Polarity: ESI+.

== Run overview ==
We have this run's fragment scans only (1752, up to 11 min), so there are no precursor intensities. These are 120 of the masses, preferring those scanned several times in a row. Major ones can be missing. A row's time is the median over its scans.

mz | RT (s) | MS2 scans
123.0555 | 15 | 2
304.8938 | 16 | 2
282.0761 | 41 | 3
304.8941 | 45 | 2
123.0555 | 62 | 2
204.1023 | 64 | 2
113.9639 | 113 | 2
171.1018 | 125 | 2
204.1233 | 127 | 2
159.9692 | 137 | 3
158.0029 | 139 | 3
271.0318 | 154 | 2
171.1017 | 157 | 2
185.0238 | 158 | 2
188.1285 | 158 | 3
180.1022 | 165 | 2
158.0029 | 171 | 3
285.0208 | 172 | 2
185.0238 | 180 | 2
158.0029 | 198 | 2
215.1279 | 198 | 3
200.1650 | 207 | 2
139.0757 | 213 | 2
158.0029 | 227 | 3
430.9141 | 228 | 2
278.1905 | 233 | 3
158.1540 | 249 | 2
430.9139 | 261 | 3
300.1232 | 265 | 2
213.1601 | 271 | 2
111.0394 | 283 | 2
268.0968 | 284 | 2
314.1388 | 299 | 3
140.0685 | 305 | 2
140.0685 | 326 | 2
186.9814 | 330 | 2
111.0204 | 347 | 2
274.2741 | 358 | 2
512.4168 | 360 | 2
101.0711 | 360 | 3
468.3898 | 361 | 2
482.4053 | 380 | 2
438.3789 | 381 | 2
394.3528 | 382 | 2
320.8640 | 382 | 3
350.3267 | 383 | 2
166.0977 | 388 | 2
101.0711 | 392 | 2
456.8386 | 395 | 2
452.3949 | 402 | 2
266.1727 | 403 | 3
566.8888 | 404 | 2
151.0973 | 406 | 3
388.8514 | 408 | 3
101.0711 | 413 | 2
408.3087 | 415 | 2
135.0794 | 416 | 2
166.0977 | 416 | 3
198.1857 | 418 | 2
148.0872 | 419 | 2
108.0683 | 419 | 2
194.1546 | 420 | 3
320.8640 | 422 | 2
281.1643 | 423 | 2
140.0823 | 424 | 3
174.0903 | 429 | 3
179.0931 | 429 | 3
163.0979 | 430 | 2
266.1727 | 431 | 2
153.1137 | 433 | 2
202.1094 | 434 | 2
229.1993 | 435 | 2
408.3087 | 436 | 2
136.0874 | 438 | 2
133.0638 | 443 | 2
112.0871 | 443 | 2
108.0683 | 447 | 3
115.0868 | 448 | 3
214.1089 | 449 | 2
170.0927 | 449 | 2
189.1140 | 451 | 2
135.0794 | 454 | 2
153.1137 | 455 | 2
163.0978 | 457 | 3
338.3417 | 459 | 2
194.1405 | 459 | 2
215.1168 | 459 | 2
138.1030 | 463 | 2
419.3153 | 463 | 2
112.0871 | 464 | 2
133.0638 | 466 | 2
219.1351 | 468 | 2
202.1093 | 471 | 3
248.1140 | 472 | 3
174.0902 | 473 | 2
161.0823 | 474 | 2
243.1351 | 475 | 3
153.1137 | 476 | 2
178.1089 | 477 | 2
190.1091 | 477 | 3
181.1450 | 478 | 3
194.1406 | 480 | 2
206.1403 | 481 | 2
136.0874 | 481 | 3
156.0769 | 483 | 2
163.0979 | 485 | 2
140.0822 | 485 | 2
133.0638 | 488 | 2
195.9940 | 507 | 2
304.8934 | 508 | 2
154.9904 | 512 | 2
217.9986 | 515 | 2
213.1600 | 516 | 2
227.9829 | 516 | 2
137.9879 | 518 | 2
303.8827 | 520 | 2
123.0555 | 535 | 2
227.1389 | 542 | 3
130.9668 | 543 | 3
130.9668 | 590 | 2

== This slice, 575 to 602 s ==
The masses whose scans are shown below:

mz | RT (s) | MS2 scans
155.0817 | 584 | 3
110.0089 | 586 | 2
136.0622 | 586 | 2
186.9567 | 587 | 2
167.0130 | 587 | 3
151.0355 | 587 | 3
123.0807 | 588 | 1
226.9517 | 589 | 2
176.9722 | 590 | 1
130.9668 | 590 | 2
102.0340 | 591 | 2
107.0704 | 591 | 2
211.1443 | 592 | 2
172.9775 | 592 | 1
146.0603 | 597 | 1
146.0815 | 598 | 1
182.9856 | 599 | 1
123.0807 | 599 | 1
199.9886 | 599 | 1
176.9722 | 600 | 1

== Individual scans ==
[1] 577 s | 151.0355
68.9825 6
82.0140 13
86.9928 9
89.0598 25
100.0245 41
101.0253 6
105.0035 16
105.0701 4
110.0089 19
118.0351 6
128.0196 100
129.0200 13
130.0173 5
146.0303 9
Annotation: Reads as magnesium adduct ion (MgC5H7N2O2+). Estimated probability 0.79.

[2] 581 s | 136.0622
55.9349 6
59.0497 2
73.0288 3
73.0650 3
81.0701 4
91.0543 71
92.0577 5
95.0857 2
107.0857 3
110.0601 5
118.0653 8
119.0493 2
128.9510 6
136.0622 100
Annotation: Ion formula probably C5H6N5+.

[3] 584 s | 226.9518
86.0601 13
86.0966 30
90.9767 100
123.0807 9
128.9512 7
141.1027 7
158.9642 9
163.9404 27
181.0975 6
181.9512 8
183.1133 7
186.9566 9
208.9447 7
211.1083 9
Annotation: Likely salt cluster ion. Estimated probability 0.97.

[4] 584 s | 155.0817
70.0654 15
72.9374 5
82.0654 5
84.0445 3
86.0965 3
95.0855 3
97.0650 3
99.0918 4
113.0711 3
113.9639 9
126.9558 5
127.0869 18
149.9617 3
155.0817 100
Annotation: Tentatively Cyclo-prolylglycine, O=C1NCC(=O)N2CCCC12 or a related isomer (C7H10N2O2, [M+H]+). Estimated probability 0.58.
Assigned peaks: 70.0654: C4H8N+ | 82.0654: C5H8N+ | 84.0445: C4H6NO+ | 97.0650: C6H9O+ | 99.0918: C5H11N2+ | 113.0711: C5H9N2O+ | 127.0869: C6H11N2O+ | 155.0817: C7H11N2O2+ precursor

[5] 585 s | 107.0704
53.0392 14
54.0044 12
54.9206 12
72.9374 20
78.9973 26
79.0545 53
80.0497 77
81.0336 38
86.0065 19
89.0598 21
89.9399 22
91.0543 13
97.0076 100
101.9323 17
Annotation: C4H11O3+; most likely C4H10O3 as [M+H]+. No structure assigned. Some main peaks are unassigned, so the spectrum may be mixed.

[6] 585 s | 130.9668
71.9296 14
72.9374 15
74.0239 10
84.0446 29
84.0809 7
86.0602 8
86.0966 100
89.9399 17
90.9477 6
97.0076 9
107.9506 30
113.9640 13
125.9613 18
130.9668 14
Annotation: Reads as iron adduct ion (FeC2H5NO2+). Estimated probability 0.97.

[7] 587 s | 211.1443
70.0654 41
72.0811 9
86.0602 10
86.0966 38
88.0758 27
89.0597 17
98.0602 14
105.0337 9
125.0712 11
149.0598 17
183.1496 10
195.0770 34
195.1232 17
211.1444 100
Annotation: C11H19N2O2+; most likely C11H18N2O2 as [M+H]+. No structure assigned. Estimated probability 0.85.
Assigned peaks: 70.0654: C4H8N+ | 72.0811: C4H10N+ | 86.0602: C4H8NO+ | 86.0966: C5H12N+ | 88.0758: C4H10NO+ | 98.0602: C5H8NO+ | 105.0337: C7H5O+ | 125.0712: C6H9N2O+ | 183.1496: C10H19N2O+ | 211.1444: C11H19N2O2+ precursor
Candidates for C11H18N2O2 [M+H]+, with the chance of each: Cyclo(proline-leucine), CC(C)CC1NC(=O)C2CCCN2C1=O 0.44 | none of these 0.56

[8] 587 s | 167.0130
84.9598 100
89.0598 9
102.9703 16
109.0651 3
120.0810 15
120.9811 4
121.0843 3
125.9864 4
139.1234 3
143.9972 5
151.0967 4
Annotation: Likely inorganic or metal-containing ion. Estimated probability 0.80.

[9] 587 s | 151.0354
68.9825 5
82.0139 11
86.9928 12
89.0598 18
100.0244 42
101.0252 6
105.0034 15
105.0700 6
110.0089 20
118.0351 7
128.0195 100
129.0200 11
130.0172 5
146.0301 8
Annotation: Reads as magnesium adduct ion (MgC5H7N2O2+). Estimated probability 0.79.

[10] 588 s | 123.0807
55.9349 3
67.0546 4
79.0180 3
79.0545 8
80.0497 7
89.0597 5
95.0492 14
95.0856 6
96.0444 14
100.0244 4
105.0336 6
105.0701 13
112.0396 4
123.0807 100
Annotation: C8H11O+; most likely C8H10O as [M+H]+. No structure assigned.

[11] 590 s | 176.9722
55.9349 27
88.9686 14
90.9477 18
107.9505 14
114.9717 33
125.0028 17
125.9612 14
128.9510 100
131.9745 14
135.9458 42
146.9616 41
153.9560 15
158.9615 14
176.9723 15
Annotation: Likely inorganic or metal-containing ion. Estimated probability 0.80.

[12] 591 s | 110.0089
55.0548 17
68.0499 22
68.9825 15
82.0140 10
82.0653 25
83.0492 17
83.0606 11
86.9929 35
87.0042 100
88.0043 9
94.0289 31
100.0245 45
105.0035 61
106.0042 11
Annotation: Reads as magnesium adduct ion (MgC3H4NO2+). Estimated probability 0.88.

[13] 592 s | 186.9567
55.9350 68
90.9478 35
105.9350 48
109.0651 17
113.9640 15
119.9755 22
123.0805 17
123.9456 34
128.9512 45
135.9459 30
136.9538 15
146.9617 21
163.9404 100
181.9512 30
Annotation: Likely inorganic or metal-containing ion. Estimated probability 0.80.

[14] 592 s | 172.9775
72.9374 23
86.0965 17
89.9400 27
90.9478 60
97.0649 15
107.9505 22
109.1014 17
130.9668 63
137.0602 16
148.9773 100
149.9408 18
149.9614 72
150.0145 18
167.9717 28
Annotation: Likely inorganic or metal-containing ion. Estimated probability 0.80.

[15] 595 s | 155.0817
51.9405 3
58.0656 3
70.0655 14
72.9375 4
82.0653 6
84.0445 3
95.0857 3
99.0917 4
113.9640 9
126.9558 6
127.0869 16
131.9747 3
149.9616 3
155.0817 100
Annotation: Tentatively Cyclo-prolylglycine, O=C1NCC(=O)N2CCCC12 or a related isomer (C7H10N2O2, [M+H]+). Estimated probability 0.58.
Assigned peaks: 58.0656: C3H8N+ | 70.0655: C4H8N+ | 82.0653: C5H8N+ | 84.0445: C4H6NO+ | 99.0917: C5H11N2+ | 127.0869: C6H11N2O+ | 155.0817: C7H11N2O2+ precursor

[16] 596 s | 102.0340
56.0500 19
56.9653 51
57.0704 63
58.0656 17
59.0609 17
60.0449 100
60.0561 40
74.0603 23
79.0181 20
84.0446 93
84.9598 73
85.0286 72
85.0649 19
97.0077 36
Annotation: Not annotated.

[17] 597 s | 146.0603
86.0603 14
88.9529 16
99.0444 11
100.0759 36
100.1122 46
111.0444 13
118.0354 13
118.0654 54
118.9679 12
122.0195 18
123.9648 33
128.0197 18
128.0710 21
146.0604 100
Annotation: Ion formula probably C9H8NO+. A better scan would help confirm this. Some main peaks are unassigned, so the spectrum may be mixed.

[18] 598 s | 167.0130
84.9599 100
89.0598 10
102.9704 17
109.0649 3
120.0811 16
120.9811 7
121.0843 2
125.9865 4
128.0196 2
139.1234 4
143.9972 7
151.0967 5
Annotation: Likely inorganic or metal-containing ion. Estimated probability 0.80.

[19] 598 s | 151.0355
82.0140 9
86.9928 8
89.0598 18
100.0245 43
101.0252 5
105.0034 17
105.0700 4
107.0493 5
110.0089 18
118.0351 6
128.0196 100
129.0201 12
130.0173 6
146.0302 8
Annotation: Reads as magnesium adduct ion (MgC5H7N2O2+). Estimated probability 0.79.

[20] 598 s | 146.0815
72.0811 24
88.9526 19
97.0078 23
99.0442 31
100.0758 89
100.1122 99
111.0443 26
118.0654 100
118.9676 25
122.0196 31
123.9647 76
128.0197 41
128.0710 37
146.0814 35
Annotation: C6H12NO3+; most likely C6H11NO3 as [M+H]+. No structure assigned.

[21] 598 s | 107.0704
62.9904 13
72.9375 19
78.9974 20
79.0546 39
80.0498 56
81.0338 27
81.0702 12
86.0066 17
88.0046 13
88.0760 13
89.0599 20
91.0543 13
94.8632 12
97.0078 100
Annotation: C4H11O3+; most likely C4H10O3 as [M+H]+. No structure assigned. Some main peaks are unassigned, so the spectrum may be mixed.

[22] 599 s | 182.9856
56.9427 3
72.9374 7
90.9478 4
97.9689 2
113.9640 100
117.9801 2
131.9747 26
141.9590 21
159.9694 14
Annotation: Likely inorganic or metal-containing ion. Estimated probability 0.80.

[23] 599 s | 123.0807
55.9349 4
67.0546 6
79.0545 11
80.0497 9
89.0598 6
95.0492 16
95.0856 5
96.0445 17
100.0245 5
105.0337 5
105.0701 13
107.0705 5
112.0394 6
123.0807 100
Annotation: C8H11O+; most likely C8H10O as [M+H]+. No structure assigned.

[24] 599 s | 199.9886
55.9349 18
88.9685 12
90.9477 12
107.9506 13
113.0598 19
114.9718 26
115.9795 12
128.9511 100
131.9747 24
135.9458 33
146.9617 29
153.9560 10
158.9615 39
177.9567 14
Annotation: Likely inorganic or metal-containing ion. Estimated probability 0.80.

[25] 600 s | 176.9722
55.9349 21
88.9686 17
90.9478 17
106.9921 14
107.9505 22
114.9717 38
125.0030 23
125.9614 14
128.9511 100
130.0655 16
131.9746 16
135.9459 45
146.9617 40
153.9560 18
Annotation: Likely inorganic or metal-containing ion. Estimated probability 0.80.

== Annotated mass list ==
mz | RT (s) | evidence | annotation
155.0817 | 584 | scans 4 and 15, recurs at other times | tentatively Cyclo-prolylglycine or an isomer, C7H10N2O2 [M+H]+ (perhaps background, or a peak's tail)
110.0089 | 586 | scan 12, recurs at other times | probably a magnesium adduct ion (perhaps background, or a peak's tail)
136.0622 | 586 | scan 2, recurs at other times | tentatively C5H6N5+ (perhaps background, or a peak's tail)
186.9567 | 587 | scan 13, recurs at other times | probably an inorganic or metal-containing ion (perhaps background, or a peak's tail)
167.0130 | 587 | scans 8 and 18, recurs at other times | probably an inorganic or metal-containing ion (perhaps background, or a peak's tail)
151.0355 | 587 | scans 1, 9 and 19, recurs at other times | probably a magnesium adduct ion (perhaps background, or a peak's tail)
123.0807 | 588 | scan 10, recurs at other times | probably C8H10O [M+H]+ (perhaps background, or a peak's tail)
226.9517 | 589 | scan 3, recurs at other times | probably a salt cluster ion (perhaps background, or a peak's tail)
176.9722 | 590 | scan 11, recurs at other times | probably an inorganic or metal-containing ion (perhaps background, or a peak's tail)
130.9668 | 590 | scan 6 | probably an iron adduct ion
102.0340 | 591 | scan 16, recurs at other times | unknown (perhaps background, or a peak's tail)
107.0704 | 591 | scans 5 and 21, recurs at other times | probably C4H10O3 [M+H]+ (the spectrum may be mixed) (perhaps background, or a peak's tail)
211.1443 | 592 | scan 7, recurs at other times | probably C11H18N2O2 [M+H]+ (perhaps background, or a peak's tail)
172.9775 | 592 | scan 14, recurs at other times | probably an inorganic or metal-containing ion (perhaps background, or a peak's tail)
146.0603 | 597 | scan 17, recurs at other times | tentatively C9H8NO+ (the spectrum may be mixed) (perhaps background, or a peak's tail)
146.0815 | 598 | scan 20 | probably C6H11NO3 [M+H]+
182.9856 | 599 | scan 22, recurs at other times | probably an inorganic or metal-containing ion (perhaps background, or a peak's tail)
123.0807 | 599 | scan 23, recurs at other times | probably C8H10O [M+H]+ (perhaps background, or a peak's tail)
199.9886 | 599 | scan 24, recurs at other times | probably an inorganic or metal-containing ion (perhaps background, or a peak's tail)
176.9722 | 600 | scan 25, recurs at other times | probably an inorganic or metal-containing ion (perhaps background, or a peak's tail)